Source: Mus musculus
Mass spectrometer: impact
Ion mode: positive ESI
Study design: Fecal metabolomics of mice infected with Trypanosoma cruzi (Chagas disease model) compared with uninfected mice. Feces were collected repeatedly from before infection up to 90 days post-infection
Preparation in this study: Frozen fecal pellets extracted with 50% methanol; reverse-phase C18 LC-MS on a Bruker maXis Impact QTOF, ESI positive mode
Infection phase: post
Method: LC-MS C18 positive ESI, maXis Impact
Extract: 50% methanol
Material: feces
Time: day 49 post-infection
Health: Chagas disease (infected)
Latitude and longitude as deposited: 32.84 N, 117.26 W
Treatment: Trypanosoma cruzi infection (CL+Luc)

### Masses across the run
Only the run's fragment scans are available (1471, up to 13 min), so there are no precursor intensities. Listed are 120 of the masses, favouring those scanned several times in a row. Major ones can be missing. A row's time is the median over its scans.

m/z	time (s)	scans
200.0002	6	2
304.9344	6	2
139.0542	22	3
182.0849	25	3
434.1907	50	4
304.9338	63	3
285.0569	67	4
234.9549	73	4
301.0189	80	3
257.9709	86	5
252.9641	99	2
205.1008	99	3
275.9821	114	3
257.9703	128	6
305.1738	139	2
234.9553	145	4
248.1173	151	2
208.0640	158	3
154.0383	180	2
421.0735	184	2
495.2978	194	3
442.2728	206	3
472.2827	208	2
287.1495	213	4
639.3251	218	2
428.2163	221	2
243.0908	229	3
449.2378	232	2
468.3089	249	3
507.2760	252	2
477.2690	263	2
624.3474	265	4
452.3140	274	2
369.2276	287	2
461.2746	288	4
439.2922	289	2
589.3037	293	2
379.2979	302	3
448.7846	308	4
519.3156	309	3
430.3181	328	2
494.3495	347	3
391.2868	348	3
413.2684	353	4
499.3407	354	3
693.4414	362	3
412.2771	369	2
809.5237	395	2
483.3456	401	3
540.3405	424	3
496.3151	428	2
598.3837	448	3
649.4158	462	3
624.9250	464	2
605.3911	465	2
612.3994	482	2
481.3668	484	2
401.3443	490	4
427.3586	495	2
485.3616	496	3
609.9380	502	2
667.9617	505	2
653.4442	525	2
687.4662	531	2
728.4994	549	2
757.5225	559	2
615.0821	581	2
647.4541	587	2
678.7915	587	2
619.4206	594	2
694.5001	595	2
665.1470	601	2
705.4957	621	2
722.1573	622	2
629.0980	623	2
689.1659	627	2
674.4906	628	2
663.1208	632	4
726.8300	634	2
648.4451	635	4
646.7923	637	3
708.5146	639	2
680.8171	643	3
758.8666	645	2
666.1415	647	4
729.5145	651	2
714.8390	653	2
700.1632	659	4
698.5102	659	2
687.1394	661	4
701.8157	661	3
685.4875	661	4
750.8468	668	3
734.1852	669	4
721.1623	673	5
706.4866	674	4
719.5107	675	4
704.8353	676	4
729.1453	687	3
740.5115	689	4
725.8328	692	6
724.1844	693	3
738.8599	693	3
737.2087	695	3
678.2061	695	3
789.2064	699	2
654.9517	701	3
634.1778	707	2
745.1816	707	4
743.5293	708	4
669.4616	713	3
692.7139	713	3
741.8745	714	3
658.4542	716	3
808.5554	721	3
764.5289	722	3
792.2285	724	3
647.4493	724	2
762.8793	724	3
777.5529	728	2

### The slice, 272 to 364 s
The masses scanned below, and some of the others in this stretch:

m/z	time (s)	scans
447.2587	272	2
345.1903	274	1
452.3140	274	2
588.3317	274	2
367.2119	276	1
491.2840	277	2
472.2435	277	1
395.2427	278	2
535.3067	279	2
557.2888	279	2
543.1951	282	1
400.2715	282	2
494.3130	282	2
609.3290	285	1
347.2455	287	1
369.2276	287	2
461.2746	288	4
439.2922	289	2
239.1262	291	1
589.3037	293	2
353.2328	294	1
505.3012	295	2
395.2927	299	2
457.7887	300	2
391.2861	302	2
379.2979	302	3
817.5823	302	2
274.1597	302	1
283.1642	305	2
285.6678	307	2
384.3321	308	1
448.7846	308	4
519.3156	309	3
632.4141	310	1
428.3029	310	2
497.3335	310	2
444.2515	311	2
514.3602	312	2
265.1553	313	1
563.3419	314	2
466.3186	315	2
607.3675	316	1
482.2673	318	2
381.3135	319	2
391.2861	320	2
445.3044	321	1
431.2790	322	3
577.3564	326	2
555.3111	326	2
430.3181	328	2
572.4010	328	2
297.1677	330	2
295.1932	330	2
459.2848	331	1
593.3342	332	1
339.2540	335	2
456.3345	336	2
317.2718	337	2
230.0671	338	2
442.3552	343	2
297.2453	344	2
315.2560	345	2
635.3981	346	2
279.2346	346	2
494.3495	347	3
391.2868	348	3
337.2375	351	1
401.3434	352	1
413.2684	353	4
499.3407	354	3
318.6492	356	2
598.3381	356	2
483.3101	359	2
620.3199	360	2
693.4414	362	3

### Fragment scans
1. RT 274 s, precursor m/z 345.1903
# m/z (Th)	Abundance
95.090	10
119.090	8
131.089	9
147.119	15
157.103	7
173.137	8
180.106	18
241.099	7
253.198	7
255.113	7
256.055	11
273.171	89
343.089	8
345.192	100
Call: C15H30NaO7+; most likely C15H30O7 as [M+Na]+. No structure assigned. This scan alone may not settle the call.
Fragment ions: m/z 345.192 C15H30NaO7+ (precursor) | m/z 157.103 C12H13+ | m/z 147.119 C11H15+
Structure candidates for C15H30O7 [M+Na]+, most likely first: CC(O)COC(C)COC(C)COC(C)COCCC(=O)O 0.18 | CC(O)COC(C)COC(C)COC(C)COC(C)C(=O)O (in silico) 0.10 | CCCCOCCOCCOCCOCCOCCC(=O)O 0.06 | something else 0.66

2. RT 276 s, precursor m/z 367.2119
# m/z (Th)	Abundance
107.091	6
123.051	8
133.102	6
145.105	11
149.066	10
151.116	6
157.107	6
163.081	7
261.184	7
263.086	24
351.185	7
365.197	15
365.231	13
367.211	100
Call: Unassigned.

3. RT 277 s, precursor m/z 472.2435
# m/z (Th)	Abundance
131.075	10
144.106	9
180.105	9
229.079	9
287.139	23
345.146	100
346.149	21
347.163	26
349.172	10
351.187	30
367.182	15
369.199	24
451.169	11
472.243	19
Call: Best ion formula, uncertain: C25H34N3O6+. This scan alone may not settle the call.
Fragment ions: m/z 472.243 C25H34N3O6+ (precursor) | m/z 345.146 C18H21N2O5+ | m/z 287.139 C16H19N2O3+ | m/z 229.079 C16H9N2+ | m/z 180.105 C10H14NO2+

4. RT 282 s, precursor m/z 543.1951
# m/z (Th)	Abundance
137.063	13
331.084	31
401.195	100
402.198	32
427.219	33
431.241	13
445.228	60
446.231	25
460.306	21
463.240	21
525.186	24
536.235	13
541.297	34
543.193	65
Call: Mass differences fit H2O to 525.186, SO3 to 463.240.

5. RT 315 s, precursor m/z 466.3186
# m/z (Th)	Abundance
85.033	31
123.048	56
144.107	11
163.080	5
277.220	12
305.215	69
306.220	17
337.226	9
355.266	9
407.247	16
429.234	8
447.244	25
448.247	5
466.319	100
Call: C26H44NO6+; most likely C26H43NO6 as [M+H]+. No structure assigned.

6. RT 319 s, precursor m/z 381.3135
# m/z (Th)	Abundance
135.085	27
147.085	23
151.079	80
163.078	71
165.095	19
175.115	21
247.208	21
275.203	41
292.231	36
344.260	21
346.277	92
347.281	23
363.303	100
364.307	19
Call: Best ion formula, uncertain: C22H41N2O3+. This scan alone may not settle the call. Much of the strong signal is not assigned to this ion.

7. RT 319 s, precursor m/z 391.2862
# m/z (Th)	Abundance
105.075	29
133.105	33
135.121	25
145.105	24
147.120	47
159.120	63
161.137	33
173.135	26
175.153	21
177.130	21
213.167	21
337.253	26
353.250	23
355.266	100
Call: The ion is C24H39O4+. This scan alone may not settle the call. Much of the strong signal is not assigned to this ion.

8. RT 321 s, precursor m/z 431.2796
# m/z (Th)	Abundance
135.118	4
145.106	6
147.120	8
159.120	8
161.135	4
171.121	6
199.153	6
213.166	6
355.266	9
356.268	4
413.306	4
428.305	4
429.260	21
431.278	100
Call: The ion is C24H40NaO5+.

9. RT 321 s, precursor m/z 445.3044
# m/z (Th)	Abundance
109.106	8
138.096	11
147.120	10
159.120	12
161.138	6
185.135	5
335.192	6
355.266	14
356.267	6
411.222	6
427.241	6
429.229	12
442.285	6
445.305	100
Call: Best ion formula, uncertain: C24H42N2NaO4+. Another ion of the same compound would help confirm this.

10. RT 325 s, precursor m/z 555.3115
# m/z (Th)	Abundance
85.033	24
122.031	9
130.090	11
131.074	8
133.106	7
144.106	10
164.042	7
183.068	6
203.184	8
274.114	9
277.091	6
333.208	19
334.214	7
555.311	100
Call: No confident match or formula.

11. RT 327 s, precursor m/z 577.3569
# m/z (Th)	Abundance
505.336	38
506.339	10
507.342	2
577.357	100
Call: C27H54NaO11+; most likely C27H54O11 as [M+Na]+. No structure assigned. Another ion of the same compound would help confirm this.

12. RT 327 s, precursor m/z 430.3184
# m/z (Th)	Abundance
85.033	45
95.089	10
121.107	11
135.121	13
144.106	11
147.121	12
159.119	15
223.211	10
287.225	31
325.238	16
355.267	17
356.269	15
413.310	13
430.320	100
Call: The ion is C23H44NO6+. This scan alone may not settle the call.

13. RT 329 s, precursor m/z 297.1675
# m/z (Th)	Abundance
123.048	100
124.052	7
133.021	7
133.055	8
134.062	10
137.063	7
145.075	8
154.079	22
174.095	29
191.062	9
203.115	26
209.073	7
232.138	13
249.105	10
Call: Best ion formula, uncertain: C14H26NaO5+. This spectrum alone may not be enough to confirm it. Much of the strong signal is not assigned to this ion.

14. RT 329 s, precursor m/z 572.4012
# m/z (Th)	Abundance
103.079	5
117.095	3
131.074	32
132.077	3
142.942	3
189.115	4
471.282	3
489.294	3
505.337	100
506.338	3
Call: Comes out with scan 11, and the two masses fit one molecule, C27H54O11, as [M+Na]+ there and [M+NH4]+ here. The ion is then C27H58NO11+.
Fragment ions: m/z 505.337 C26H49O9+ | m/z 189.115 C9H17O4+

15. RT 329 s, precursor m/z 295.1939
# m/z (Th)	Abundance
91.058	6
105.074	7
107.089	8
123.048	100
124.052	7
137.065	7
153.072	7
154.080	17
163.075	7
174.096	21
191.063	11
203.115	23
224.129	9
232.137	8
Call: Ranked ion formulas (unconfirmed): C14H31O4S+ 0.10.

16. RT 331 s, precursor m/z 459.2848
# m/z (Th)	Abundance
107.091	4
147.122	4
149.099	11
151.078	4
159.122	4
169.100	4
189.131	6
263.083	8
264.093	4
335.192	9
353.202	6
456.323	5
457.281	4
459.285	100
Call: Not annotated.

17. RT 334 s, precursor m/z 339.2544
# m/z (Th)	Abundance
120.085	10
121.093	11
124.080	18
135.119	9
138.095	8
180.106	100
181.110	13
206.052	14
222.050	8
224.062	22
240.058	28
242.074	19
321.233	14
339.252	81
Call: The ion is C18H36NaO4+. Another ion of the same compound would help confirm this. Much of the strong signal is not assigned to this ion.

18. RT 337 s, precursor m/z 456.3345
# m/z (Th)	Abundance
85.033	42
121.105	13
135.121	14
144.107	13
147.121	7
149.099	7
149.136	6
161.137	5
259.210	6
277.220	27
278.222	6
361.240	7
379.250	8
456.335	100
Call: Best ion formula, uncertain: C25H46NO6+. This scan alone may not settle the call.

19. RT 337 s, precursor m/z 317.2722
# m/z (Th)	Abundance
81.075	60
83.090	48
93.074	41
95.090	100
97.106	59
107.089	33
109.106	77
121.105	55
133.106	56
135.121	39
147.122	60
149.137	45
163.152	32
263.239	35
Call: C18H37O4+; most likely C18H36O4 as [M+H]+. No structure assigned. Much of the strong signal is not assigned to this ion.

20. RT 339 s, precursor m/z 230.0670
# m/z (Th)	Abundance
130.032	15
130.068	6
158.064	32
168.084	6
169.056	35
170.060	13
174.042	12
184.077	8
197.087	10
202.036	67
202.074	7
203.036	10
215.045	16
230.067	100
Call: Mass differences fit C2H4 to 202.036. Ranked ion formulas (unconfirmed): C10H16NOS2+ 0.64. If right, neutral C10H15NOS2, [M+H]+. Assuming C10H16NOS2+: assigned product ions: 202.074 C9H16NS2+, 202.036 C8H12NOS2+, 174.042 C7H12NS2+, 168.084 C9H14NS+, 158.064 C7H12NOS+, 130.068 C6H12NS+, 130.032 C5H8NOS+.

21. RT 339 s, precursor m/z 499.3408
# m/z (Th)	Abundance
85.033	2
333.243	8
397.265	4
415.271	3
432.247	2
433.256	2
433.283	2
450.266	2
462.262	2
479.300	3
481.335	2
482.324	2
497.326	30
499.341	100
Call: Best ion formula, uncertain: C29H48NaO5+. This scan alone may not settle the call.

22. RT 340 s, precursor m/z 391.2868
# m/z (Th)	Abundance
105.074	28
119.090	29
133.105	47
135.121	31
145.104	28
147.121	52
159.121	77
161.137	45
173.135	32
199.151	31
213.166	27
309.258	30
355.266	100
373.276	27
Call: The ion is C24H39O4+. This scan alone may not settle the call. Much of the strong signal is not assigned to this ion.

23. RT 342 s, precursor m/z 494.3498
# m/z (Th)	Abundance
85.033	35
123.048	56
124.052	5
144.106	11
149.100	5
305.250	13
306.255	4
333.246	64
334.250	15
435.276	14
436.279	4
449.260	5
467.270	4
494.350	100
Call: Best ion formula, uncertain: C28H48NO6+. This scan alone may not settle the call.

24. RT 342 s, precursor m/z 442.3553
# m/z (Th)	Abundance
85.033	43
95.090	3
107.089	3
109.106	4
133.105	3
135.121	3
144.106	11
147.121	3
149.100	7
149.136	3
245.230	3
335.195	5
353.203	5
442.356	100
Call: Best ion formula, uncertain: C25H48NO5+. This scan alone may not settle the call.

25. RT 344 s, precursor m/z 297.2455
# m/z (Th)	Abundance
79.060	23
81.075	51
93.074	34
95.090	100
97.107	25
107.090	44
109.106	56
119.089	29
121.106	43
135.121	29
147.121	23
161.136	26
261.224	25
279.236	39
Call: Best ion formula, uncertain: C18H33O3+. This scan alone may not settle the call. Much of the strong signal is not assigned to this ion.

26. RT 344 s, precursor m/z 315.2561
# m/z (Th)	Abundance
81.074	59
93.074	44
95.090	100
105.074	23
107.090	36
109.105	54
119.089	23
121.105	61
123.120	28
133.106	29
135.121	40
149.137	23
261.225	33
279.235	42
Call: C18H35O4+; most likely C18H34O4 as [M+H]+. No structure assigned. Much of the strong signal is not assigned to this ion.

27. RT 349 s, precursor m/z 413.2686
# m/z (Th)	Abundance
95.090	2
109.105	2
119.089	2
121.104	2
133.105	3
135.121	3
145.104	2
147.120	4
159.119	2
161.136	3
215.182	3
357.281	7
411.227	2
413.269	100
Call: C24H38NaO4+; most likely C24H38O4 as [M+Na]+. No structure assigned.

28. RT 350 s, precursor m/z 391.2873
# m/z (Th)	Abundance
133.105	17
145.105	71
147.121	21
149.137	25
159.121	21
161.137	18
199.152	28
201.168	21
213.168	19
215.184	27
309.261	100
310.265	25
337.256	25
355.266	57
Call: Appears at about the same time as scan 27, and the two masses fit one molecule, C24H38O4, as [M+Na]+ there and [M+H]+ here. That would make the ion C24H39O4+.

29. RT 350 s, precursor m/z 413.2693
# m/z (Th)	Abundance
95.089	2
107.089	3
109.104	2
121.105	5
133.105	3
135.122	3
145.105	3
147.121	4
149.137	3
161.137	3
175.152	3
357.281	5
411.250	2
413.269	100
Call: The ion is C24H38NaO4+. This scan alone may not settle the call.

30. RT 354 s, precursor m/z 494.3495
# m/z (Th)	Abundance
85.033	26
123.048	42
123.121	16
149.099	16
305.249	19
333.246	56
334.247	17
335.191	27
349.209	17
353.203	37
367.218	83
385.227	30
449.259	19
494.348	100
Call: Best ion formula, uncertain: C28H48NO6+. This scan alone may not settle the call. Much of the strong signal is not assigned to this ion.

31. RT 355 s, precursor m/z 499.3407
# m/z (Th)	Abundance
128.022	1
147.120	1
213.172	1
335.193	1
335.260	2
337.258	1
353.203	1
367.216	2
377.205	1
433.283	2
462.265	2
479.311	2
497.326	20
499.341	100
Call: Best ion formula, uncertain: C29H48NaO5+. This scan alone may not settle the call.

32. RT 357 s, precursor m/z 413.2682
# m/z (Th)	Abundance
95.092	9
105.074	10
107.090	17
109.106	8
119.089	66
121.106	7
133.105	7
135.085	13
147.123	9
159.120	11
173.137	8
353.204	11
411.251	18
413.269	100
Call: C24H38NaO4+; most likely C24H38O4 as [M+Na]+. No structure assigned. Much of the strong signal is not assigned to this ion.

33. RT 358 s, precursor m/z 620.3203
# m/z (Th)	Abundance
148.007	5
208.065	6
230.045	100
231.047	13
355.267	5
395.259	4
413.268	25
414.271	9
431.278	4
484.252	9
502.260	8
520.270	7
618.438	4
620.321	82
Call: Ranked ion formulas (unconfirmed): C29H51NO11P+ 0.11.

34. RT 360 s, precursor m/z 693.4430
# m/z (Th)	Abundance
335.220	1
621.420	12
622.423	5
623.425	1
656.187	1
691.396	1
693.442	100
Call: C33H66NaO13+; most likely C33H66O13 as [M+Na]+. No structure assigned. Another ion of the same compound would help confirm this.

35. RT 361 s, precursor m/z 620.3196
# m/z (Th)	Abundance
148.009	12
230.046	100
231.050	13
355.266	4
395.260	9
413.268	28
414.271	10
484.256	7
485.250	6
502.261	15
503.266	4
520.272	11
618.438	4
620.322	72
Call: Ranked ion formulas (unconfirmed): C29H51NO11P+ 0.09.

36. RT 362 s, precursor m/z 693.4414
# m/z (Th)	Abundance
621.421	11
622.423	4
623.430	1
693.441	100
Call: C33H66NaO13+; most likely C33H66O13 as [M+Na]+. No structure assigned. Another ion of the same compound would help confirm this.

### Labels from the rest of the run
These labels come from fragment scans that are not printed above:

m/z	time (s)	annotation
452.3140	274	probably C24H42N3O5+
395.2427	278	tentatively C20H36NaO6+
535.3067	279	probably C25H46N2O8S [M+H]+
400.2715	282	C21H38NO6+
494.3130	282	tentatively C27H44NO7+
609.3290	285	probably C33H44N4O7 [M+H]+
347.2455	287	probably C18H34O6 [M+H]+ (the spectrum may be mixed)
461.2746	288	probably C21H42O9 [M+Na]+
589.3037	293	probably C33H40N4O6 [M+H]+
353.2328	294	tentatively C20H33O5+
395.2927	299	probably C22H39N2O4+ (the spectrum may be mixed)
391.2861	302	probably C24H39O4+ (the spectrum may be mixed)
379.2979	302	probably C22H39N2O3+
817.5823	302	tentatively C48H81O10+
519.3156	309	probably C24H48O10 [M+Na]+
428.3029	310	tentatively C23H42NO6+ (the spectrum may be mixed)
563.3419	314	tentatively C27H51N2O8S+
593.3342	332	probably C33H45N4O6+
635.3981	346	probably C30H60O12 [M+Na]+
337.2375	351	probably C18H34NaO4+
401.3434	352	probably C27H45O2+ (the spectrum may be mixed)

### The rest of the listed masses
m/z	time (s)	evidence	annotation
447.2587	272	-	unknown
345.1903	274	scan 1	probably C15H30O7 [M+Na]+
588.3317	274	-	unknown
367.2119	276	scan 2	unknown
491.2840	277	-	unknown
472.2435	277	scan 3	tentatively C25H34N3O6+
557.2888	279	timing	probably [M+Na]+ of the molecule that gives 535.3067 (C25H46N2O8S)
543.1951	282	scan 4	unknown
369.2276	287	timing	probably [M+Na]+ of the molecule that gives 347.2455 (C18H34O6)
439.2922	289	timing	probably [M+H]+ of the molecule that gives 461.2746 (C21H42O9)
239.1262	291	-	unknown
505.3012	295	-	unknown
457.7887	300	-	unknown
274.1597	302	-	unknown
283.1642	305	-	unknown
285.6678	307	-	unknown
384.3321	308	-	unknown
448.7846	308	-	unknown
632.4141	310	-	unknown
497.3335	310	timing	probably [M+H]+ of the molecule that gives 519.3156 (C24H48O10)
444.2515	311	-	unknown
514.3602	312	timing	probably [M+NH4]+ of the molecule that gives 519.3156 (C24H48O10)
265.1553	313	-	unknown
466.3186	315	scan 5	probably C26H43NO6 [M+H]+
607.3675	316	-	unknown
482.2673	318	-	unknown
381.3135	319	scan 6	tentatively C22H41N2O3+ (the spectrum may be mixed)
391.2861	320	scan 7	probably C24H39O4+ (the spectrum may be mixed)
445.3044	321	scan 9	tentatively C24H42N2NaO4+
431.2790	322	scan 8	probably C24H40NaO5+
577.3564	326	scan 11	probably C27H54O11 [M+Na]+
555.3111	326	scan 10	unknown
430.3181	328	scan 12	probably C23H44NO6+
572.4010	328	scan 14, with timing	probably [M+NH4]+ of the molecule that gives 577.3564 (C27H54O11)
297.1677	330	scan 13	tentatively C14H26NaO5+ (the spectrum may be mixed)
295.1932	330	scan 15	unknown
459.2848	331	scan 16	unknown
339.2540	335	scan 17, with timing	probably [M+Na]+ of the molecule that gives 317.2718 (C18H36O4)
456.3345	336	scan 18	tentatively C25H46NO6+
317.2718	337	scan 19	probably C18H36O4 [M+H]+ (the spectrum may be mixed)
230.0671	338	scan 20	unknown
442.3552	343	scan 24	tentatively C25H48NO5+
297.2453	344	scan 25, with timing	probably [M+H-H2O]+ of the molecule that gives 315.2560 (C18H34O4)
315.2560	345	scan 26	probably C18H34O4 [M+H]+ (the spectrum may be mixed)
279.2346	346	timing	probably [M+H-2H2O]+ of the molecule that gives 315.2560 (C18H34O4)
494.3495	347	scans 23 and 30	tentatively C28H48NO6+
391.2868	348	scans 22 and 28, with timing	probably [M+H]+ of the molecule that gives 413.2684 (C24H38O4)
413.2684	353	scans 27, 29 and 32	probably C24H38O4 [M+Na]+
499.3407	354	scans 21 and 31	tentatively C29H48NaO5+
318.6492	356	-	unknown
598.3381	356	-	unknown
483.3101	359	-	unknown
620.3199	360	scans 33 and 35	unknown
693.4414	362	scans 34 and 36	probably C33H66O13 [M+Na]+

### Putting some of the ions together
- At 279 s, 2 masses probably come from one molecule, C25H46N2O8S: 535.3067 [M+H]+ and 557.2888 [M+Na]+.
- At 287 s, 2 masses probably come from one molecule, C18H34O6: 347.2455 [M+H]+ and 369.2276 [M+Na]+.
- At 288 s, 2 masses probably come from one molecule, C21H42O9: 461.2746 [M+Na]+ and 439.2922 [M+H]+.
- At 309 s, 3 masses probably come from one molecule, C24H48O10: 519.3156 [M+Na]+, 497.3335 [M+H]+ and 514.3602 [M+NH4]+.
- At 326 s, 2 masses probably come from one molecule, C27H54O11: 577.3564 [M+Na]+ and 572.4010 [M+NH4]+.
- At 337 s, 2 masses probably come from one molecule, C18H36O4: 317.2718 [M+H]+ and 339.2540 [M+Na]+.
- At 345 s, 3 masses probably come from one molecule, C18H34O4: 315.2560 [M+H]+, 297.2453 [M+H-H2O]+ and 279.2346 [M+H-2H2O]+.
- At 353 s, 2 masses probably come from one molecule, C24H38O4: 413.2684 [M+Na]+ and 391.2868 [M+H]+.